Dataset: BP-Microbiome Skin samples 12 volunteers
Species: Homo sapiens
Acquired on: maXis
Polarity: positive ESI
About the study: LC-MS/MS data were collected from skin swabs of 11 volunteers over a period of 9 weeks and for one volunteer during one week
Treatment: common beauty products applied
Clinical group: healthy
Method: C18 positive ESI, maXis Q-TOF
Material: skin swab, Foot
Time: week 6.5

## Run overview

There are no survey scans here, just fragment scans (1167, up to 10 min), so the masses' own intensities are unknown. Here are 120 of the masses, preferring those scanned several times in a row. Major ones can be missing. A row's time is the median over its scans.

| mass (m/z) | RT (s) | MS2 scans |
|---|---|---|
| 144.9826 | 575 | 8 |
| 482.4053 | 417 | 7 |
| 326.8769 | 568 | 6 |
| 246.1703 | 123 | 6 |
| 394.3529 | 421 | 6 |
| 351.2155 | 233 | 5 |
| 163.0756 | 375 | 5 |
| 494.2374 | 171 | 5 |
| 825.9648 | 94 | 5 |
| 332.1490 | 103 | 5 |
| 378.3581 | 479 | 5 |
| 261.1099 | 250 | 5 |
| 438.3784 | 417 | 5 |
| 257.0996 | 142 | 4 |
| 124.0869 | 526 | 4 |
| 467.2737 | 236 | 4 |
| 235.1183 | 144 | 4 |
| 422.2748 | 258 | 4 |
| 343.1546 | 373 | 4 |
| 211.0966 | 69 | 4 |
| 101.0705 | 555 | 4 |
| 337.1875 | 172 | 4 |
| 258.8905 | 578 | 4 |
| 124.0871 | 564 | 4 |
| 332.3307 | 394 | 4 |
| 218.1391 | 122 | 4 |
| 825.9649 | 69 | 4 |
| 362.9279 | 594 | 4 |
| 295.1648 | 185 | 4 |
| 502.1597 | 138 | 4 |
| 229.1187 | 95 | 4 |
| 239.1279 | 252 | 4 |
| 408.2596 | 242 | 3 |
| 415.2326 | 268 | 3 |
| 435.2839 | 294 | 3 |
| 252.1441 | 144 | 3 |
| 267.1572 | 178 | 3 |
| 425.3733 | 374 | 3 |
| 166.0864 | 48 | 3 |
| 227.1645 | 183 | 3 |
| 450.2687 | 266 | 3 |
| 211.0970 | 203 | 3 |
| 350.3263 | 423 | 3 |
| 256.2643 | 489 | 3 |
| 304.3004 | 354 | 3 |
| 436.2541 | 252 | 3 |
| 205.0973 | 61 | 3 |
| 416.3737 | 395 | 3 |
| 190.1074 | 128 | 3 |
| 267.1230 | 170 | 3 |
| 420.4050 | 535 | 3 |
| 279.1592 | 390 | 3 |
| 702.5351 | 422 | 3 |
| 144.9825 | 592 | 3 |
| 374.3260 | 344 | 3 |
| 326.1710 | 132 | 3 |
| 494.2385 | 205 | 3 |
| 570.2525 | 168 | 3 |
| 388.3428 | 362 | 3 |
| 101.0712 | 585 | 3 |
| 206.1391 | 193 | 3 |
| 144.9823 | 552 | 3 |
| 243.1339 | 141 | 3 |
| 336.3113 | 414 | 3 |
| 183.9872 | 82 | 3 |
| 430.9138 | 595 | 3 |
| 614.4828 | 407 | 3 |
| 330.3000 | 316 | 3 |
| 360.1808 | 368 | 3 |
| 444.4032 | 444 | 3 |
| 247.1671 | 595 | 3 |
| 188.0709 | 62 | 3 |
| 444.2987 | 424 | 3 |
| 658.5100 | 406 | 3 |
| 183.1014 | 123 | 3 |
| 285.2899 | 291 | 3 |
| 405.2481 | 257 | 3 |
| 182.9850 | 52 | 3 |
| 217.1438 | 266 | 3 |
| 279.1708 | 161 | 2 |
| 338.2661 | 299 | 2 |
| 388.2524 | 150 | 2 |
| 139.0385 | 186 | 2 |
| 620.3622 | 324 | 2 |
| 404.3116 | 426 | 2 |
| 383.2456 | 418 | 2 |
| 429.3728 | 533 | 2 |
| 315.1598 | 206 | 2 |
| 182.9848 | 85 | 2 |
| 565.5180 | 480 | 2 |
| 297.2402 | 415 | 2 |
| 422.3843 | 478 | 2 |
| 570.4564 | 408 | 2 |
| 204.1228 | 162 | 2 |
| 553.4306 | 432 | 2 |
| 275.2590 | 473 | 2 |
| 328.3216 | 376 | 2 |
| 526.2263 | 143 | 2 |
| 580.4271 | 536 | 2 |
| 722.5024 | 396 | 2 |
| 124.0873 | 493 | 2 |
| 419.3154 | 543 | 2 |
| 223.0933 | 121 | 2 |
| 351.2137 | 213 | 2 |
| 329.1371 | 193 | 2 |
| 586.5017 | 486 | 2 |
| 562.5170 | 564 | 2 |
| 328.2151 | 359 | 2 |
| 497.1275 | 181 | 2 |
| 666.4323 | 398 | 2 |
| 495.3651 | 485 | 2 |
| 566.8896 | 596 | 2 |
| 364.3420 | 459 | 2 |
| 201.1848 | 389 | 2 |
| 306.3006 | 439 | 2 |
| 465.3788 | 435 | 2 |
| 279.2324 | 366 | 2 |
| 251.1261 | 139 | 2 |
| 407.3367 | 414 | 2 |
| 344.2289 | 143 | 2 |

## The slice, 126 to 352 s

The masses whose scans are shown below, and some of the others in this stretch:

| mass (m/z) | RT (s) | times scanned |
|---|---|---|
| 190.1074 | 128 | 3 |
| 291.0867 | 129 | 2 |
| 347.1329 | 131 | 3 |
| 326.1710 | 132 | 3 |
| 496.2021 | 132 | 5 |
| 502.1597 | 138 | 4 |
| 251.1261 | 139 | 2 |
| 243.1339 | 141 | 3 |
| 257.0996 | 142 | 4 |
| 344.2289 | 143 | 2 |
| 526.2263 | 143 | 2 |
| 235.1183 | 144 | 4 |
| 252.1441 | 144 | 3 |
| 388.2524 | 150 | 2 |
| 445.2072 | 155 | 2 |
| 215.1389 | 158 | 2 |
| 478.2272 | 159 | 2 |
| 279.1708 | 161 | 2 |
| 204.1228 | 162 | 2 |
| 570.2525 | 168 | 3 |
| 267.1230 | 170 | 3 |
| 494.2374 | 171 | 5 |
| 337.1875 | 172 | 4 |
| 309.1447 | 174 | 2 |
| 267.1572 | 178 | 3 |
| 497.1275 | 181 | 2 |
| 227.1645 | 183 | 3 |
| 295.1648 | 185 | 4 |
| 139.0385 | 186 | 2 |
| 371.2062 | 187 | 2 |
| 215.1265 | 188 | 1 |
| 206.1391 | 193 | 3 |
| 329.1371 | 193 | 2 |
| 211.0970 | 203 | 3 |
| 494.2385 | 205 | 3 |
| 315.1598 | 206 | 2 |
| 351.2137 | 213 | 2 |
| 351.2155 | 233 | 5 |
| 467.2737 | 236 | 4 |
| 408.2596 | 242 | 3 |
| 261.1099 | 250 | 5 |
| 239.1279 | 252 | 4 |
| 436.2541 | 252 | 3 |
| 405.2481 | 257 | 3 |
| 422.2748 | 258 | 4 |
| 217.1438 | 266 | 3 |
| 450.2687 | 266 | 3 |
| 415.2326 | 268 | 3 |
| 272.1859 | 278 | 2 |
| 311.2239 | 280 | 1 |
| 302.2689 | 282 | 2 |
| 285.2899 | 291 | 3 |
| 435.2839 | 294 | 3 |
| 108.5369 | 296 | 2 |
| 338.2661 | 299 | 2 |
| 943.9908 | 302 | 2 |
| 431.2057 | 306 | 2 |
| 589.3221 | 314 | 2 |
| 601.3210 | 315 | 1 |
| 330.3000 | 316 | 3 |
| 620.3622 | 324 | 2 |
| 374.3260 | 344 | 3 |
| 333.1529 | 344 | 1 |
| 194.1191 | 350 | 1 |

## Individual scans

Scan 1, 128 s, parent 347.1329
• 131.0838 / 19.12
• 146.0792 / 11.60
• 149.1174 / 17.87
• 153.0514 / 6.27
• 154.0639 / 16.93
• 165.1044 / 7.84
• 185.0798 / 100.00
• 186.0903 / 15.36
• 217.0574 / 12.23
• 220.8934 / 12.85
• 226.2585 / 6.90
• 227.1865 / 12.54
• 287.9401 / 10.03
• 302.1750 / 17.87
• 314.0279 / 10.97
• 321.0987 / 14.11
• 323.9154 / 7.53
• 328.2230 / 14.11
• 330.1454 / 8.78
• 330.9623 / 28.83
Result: Tentative composition C15H23O9+. A better scan would help confirm this.

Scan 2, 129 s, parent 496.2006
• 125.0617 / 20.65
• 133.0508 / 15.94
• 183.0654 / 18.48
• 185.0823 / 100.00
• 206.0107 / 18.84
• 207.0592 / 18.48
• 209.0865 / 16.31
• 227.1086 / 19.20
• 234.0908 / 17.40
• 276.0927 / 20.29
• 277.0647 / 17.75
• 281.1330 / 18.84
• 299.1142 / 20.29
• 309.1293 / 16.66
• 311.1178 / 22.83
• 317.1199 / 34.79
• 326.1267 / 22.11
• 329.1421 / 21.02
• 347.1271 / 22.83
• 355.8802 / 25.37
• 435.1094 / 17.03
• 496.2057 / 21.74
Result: Ion formula C20H34NO13+; adduct and structure open. A better scan would help confirm this.

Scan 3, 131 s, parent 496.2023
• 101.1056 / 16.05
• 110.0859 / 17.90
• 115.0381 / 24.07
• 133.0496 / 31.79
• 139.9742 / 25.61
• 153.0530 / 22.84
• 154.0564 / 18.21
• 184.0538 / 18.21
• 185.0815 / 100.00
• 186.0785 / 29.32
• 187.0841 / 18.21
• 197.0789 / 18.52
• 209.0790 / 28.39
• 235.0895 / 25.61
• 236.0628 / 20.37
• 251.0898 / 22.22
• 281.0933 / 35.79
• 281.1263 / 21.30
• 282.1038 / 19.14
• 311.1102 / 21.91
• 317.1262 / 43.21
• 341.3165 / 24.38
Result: Tentative composition C20H34NO13+.
Peaks:
115.0381 = C5H7O3+
133.0496 = C5H9O4+
153.0530 = C8H9O3+
185.0815 = C9H13O4+
197.0789 = C10H13O4+
209.0790 = C11H13O4+
251.0898 = C13H15O5+

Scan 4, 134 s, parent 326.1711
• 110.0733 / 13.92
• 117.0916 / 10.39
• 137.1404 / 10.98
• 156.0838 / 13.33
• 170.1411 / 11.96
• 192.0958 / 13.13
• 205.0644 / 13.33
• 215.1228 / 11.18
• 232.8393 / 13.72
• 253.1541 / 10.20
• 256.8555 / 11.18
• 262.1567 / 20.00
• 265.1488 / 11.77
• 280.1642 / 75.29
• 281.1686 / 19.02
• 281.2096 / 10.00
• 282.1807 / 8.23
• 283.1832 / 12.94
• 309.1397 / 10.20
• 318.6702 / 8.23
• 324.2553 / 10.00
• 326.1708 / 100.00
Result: Tentative composition C15H24N3O5+. A better scan would help confirm this.

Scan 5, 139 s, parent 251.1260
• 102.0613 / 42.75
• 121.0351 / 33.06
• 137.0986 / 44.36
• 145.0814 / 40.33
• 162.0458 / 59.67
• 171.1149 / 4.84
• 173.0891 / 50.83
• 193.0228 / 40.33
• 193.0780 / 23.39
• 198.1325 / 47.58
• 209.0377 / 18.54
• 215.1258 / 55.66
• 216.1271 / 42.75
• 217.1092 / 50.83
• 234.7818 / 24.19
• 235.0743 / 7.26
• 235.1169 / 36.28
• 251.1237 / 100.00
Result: Tentative composition C12H20NaO4+. A better scan would help confirm this. Much of the strong signal is not assigned to this ion.

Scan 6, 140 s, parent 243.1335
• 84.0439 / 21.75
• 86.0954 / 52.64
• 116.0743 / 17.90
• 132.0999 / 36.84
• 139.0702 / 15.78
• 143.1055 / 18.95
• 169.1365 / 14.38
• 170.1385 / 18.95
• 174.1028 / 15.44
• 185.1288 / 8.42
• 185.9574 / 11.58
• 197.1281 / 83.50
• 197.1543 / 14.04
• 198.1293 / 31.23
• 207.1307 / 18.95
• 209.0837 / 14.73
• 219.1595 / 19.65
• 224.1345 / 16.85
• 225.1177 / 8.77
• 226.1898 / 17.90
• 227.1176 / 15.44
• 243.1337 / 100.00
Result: Likely formula C11H18N2O4 ([M+H]+, ion C11H19N2O4+).

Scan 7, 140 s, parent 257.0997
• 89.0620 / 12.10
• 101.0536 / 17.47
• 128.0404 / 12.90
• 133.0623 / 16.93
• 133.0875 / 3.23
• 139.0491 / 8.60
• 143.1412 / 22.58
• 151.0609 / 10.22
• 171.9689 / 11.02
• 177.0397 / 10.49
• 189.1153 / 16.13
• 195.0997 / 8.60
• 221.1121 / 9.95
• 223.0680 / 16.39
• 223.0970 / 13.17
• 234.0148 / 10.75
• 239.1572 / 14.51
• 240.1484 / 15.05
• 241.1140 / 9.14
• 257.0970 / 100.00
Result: Ion formula C10H18NaO6+; adduct and structure open. This ion alone may not settle the call.

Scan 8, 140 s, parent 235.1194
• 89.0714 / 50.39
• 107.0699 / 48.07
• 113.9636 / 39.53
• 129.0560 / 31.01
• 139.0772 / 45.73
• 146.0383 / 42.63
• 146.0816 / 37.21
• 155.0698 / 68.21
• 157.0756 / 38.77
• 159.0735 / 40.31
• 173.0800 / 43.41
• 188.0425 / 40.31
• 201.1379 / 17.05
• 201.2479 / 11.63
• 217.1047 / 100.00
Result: Ion formula C10H19O6+; adduct and structure open. A better scan would help confirm this. Much of the strong signal is not assigned to this ion.

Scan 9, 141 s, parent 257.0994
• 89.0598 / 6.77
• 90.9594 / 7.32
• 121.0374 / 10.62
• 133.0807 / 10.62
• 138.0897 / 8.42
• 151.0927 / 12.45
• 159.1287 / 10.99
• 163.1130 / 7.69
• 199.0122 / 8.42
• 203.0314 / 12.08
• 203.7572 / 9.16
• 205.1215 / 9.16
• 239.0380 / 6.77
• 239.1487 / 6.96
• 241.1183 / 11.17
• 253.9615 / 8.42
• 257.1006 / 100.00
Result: Ion formula C10H18NaO6+; adduct and structure open. This ion alone may not settle the call.

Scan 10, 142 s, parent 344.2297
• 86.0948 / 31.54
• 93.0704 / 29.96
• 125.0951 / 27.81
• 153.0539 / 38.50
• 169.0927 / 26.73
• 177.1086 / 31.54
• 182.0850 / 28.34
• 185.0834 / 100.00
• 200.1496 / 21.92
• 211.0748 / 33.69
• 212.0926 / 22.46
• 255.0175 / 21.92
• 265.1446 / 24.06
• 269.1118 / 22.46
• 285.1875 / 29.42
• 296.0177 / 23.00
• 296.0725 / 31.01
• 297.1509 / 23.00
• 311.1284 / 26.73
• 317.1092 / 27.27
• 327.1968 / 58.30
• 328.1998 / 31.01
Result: Ion formula C14H34NO8+; adduct and structure open. A better scan would help confirm this. Much of the strong signal is not assigned to this ion.

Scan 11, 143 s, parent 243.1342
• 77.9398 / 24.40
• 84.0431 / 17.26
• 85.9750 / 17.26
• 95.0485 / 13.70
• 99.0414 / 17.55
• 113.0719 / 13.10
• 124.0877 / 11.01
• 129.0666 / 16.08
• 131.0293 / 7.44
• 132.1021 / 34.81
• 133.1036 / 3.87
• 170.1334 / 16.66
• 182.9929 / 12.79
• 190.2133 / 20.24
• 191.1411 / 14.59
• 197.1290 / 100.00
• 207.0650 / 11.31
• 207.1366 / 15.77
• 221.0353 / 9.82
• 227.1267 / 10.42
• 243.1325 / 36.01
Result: Tentative composition C11H19N2O4+. Likely class: Carboxylic acids and derivatives.
Candidates for C11H18N2O4 [M+H]+, with the chance of each:
Pyroglutamylleucine, CC(C)CC(NC(=O)C1CCC(=O)N1)C(=O)O, p=38%
other, p=62%
Peaks:
84.0431 = C4H6NO+
95.0485 = C6H7O+
113.0719 = C5H9N2O+
129.0666 = C5H9N2O2+
132.1021 = C6H14NO2+
197.1290 = C10H17N2O2+ (CH2O2 lost)
243.1325 = C11H19N2O4+ (precursor)

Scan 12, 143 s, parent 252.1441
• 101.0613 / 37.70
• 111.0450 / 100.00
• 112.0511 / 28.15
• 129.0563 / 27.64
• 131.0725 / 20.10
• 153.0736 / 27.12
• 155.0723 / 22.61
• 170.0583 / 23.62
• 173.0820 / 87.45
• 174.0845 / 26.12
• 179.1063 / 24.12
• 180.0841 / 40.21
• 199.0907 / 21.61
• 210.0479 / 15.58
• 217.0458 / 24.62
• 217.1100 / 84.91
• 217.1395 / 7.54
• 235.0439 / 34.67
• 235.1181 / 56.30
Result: Ion formula C10H22NO6+; adduct and structure open. This ion alone may not settle the call.

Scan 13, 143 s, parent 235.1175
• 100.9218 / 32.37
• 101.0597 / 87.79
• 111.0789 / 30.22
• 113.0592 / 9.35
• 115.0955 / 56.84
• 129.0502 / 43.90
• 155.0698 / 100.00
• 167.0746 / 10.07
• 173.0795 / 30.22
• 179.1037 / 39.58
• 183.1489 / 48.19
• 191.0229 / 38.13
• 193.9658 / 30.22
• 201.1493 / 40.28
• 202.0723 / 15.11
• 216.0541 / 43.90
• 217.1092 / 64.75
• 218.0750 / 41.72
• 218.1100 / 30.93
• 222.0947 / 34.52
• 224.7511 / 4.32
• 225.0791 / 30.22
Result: Tentative composition C10H19O6+. Much of the strong signal is not assigned to this ion.

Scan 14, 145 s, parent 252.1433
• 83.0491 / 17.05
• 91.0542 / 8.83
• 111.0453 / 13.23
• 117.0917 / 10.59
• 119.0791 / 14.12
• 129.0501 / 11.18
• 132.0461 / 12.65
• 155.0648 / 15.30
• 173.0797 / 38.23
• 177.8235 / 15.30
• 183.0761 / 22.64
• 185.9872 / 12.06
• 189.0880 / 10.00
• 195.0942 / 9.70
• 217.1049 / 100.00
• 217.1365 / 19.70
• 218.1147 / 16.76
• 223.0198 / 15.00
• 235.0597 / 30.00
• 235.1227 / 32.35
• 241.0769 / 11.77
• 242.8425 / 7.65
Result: Tentative composition C10H22NO6+. This ion alone may not settle the call.

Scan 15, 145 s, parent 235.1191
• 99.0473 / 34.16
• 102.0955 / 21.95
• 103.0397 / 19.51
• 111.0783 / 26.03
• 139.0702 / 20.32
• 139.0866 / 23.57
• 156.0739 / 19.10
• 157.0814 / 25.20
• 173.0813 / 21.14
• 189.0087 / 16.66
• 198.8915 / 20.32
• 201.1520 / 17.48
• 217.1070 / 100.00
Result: Ion formula C10H19O6+; adduct and structure open. A better scan would help confirm this. Much of the strong signal is not assigned to this ion.

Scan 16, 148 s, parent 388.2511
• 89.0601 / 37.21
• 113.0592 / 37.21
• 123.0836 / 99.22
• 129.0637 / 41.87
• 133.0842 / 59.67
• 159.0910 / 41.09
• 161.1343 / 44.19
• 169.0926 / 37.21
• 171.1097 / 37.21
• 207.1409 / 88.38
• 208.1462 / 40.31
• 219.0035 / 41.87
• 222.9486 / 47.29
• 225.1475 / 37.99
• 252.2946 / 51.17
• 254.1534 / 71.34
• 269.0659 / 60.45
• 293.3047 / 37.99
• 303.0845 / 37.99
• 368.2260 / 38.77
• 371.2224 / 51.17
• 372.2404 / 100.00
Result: Tentative composition C16H38NO9+. A better scan would help confirm this. Much of the strong signal is not assigned to this ion.

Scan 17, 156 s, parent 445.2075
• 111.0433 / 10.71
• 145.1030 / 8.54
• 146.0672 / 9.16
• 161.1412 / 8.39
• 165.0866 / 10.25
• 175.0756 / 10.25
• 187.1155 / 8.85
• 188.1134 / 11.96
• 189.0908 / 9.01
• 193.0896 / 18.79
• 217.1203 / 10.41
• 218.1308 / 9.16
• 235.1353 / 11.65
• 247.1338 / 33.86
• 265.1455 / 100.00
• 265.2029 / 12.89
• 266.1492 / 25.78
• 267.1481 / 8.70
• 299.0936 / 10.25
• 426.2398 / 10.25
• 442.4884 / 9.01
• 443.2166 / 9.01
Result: [M+H]+ of C21H32O10; a weak lead is dihydrophaseic acid 4-O-glucoside, CC(C=CC1(O)C2(C)COC1(C)CC(OC1OC(CO)C(O)C(O)C1O)C2)=CC(=O)O or something close to it.
Peaks:
111.0433 = C6H7O2+
175.0756 = C11H11O2+
189.0908 = C12H13O2+
217.1203 = C14H17O2+
247.1338 = C15H19O3+
265.1455 = C15H21O4+
265.2029 = C13H29O5+

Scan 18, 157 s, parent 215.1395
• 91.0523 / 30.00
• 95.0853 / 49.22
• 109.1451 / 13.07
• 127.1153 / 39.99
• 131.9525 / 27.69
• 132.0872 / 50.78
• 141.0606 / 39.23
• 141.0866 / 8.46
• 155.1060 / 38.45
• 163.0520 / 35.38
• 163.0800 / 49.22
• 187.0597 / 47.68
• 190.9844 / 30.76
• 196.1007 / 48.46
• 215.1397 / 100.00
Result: Tentative composition C10H19N2O3+. A better scan would help confirm this. Much of the strong signal is not assigned to this ion.

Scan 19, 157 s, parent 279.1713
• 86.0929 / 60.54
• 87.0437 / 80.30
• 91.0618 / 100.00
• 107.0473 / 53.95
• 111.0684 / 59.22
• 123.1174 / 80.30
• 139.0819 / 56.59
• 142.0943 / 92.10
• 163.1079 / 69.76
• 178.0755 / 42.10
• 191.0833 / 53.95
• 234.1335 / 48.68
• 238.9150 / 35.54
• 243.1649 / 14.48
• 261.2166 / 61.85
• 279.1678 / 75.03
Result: Tentative composition C15H23N2O3+. A better scan would help confirm this.

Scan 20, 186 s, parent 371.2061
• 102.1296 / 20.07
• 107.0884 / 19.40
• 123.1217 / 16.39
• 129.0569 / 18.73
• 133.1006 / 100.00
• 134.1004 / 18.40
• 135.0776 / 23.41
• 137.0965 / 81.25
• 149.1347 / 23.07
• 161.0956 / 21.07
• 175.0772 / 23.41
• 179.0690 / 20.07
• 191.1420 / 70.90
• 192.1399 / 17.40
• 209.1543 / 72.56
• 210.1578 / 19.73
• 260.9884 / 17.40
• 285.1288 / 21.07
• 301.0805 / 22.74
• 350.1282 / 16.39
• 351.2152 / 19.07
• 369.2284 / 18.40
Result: Ion formula C19H31O7+; adduct and structure open.
Peaks:
133.1006 = C10H13+
137.0965 = C9H13O+
161.0956 = C11H13O+
179.0690 = C10H11O3+
191.1420 = C13H19O+
209.1543 = C13H21O2+

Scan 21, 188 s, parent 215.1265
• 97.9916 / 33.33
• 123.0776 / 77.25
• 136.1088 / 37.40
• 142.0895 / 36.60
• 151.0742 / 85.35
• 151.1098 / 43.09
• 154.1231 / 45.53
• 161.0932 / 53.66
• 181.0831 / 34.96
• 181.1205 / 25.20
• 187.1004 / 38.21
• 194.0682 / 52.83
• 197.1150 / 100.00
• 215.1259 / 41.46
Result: Tentative composition C11H19O4+. This ion alone may not settle the call. Much of the strong signal is not assigned to this ion.

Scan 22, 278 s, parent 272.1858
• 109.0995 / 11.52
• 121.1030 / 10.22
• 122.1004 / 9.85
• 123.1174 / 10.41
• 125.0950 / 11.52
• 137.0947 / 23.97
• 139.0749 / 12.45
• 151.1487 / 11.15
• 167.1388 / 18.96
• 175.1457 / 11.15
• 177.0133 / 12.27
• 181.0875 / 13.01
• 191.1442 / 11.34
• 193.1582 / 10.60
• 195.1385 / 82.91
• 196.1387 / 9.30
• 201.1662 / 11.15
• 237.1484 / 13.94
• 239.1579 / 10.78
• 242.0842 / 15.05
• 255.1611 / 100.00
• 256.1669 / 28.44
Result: Likely formula C14H22O4 ([M+NH4]+, ion C14H26NO4+).
Candidates for C14H22O4 [M+NH4]+, with the chance of each:
CCC1(C(C)C)OC(=O)C(=C(C)OC(C)=O)C1C, p=16%
CC(C)(C)CC(C)(C)C1=CC(=O)OC1CC(=O)O, p=6%
CCC1(CC)OC(=O)C(=C(C)OC(C)=O)C1(C)C, p=5%
other, p=73%
Peaks:
123.1174 = C9H15+
125.0950 = C8H13O+
137.0947 = C9H13O+
139.0749 = C8H11O2+
151.1487 = C11H19+
191.1442 = C13H19O+
193.1582 = C13H21O+ (CH5NO3 lost)
195.1385 = C12H19O2+ (C2H7NO2 lost)
237.1484 = C14H21O3+ (H2O + NH3 lost)
255.1611 = C14H23O4+ (NH3 lost)

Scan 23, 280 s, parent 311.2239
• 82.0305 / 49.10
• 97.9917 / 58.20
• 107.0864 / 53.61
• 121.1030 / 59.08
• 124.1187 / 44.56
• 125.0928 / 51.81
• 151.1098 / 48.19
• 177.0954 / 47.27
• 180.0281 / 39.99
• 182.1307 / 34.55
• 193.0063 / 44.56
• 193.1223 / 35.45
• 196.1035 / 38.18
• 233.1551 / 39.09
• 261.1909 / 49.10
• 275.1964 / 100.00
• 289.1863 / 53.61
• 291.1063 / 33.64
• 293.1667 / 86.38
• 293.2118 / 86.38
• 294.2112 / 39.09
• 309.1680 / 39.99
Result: Tentative composition C18H31O4+. A better scan would help confirm this. Much of the strong signal is not assigned to this ion.

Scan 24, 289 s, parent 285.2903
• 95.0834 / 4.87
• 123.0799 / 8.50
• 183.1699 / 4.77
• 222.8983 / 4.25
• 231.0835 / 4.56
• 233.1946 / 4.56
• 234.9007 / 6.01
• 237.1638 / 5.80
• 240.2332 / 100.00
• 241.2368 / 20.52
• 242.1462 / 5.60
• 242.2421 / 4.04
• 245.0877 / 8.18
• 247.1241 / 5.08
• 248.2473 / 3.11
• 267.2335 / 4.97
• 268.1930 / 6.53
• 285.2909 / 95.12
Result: Likely formula C17H36N2O ([M+H]+, ion C17H37N2O+).
Candidates for C17H36N2O [M+H]+, with the chance of each:
N-[3-(Dimethylamino)propyl]dodecanamide, CCCCCCCCCCCC(=O)NCCCN(C)C, p=11%
N-[2-(dimethylamino)ethyl]tridecanamide, CCCCCCCCCCCCC(=O)NCCN(C)C, p=4%
other, p=85%
Peaks:
123.0799 = C8H11O+
240.2332 = C15H30NO+ (C2H7N lost)
285.2909 = C17H37N2O+ (precursor)

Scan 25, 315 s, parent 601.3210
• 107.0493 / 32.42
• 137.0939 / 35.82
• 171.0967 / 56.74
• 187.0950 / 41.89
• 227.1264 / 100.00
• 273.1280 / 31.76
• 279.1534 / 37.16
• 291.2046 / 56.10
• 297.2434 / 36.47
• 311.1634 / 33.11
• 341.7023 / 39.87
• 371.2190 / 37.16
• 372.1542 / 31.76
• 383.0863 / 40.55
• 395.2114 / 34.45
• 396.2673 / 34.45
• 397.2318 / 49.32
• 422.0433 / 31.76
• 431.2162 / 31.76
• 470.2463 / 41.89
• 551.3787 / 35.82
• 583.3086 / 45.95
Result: Best formula C30H39F3N8O2 as [M+H]+; not identified further.
Peaks:
171.0967 = C10H13F2+
583.3086 = C30H38F3N8O+ (H2O lost)

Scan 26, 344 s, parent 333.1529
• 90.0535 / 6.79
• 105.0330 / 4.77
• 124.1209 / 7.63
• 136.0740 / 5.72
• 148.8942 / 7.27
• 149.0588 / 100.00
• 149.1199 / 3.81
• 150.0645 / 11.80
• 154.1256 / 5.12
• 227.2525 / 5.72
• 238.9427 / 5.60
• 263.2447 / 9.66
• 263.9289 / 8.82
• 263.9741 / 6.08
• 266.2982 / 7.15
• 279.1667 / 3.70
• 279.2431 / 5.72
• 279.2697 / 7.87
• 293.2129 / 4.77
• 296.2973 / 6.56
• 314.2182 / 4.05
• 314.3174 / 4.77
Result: Tentative composition C18H22NO5+. What was isolated is the M+1 isotope of that ion.

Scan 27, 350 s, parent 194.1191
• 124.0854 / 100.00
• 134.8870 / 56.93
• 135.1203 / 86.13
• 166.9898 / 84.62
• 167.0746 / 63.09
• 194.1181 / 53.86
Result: Tentative composition C11H16NO2+. A better scan would help confirm this. Much of the strong signal is not assigned to this ion.

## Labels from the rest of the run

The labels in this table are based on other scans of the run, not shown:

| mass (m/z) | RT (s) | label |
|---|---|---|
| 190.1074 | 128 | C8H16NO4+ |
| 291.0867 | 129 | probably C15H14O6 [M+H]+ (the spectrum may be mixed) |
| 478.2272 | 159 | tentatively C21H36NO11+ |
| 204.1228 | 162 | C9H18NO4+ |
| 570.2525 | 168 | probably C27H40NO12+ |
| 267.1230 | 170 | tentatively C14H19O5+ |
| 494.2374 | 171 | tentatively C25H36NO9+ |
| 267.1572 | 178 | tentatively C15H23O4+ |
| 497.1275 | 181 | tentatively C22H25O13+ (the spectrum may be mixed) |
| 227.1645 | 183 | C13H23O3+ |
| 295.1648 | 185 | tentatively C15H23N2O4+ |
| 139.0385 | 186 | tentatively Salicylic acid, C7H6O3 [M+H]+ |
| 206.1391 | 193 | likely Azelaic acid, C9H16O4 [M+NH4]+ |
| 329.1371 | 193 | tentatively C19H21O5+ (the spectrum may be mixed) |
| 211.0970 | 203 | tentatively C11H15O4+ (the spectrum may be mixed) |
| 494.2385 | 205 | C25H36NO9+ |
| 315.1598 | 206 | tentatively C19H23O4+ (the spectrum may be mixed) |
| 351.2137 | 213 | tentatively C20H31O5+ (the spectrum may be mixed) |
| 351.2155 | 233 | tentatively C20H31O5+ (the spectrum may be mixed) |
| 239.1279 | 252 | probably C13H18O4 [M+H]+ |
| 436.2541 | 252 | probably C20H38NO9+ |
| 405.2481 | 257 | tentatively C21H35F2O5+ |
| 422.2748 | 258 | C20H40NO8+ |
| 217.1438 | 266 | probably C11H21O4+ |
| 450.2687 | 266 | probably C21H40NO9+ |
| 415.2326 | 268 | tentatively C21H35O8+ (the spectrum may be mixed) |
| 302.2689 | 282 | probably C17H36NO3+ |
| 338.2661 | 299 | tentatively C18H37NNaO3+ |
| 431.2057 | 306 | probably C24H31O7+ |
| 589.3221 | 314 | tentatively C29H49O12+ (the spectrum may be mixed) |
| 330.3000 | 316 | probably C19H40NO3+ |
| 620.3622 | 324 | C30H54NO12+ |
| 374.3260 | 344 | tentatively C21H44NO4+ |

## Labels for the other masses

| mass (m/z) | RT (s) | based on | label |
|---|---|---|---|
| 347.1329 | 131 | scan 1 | tentatively C15H23O9+ |
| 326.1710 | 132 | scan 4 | tentatively C15H24N3O5+ |
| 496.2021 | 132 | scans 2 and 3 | probably C20H34NO13+ |
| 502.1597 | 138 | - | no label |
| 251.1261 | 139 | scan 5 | tentatively C12H20NaO4+ (the spectrum may be mixed) |
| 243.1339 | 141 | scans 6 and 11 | probably C11H18N2O4 [M+H]+ |
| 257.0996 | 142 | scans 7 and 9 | probably C10H18NaO6+ |
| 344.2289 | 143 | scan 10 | probably C14H34NO8+ (the spectrum may be mixed) |
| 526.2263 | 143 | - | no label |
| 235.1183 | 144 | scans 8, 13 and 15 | probably C10H19O6+ (the spectrum may be mixed) |
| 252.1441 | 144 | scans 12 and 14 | probably C10H22NO6+ |
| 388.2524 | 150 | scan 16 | tentatively C16H38NO9+ (the spectrum may be mixed) |
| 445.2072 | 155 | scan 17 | tentatively dihydrophaseic acid 4-O-glucoside or an isomer, C21H32O10 [M+H]+ |
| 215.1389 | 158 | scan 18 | tentatively C10H19N2O3+ (the spectrum may be mixed) |
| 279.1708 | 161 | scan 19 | tentatively C15H23N2O3+ |
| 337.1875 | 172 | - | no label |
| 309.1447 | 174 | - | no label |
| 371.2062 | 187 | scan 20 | C19H31O7+ |
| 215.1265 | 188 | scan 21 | tentatively C11H19O4+ (the spectrum may be mixed) |
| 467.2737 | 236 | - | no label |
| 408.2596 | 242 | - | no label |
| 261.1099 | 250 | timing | probably [M+Na]+ of the molecule that gives 239.1279 (C13H18O4) |
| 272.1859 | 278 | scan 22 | probably C14H22O4 [M+NH4]+ |
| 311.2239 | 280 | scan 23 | tentatively C18H31O4+ (the spectrum may be mixed) |
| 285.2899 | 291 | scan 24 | probably C17H36N2O [M+H]+ |
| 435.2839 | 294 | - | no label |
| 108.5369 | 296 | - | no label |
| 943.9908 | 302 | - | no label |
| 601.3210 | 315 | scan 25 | probably C30H39F3N8O2 [M+H]+ |
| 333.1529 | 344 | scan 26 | perhaps an isotope peak of C18H22NO5+ |
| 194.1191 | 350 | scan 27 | tentatively C11H16NO2+ (the spectrum may be mixed) |

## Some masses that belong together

- At 252 s, 2 masses probably come from one molecule, C13H18O4: 239.1279 [M+H]+ and 261.1099 [M+Na]+.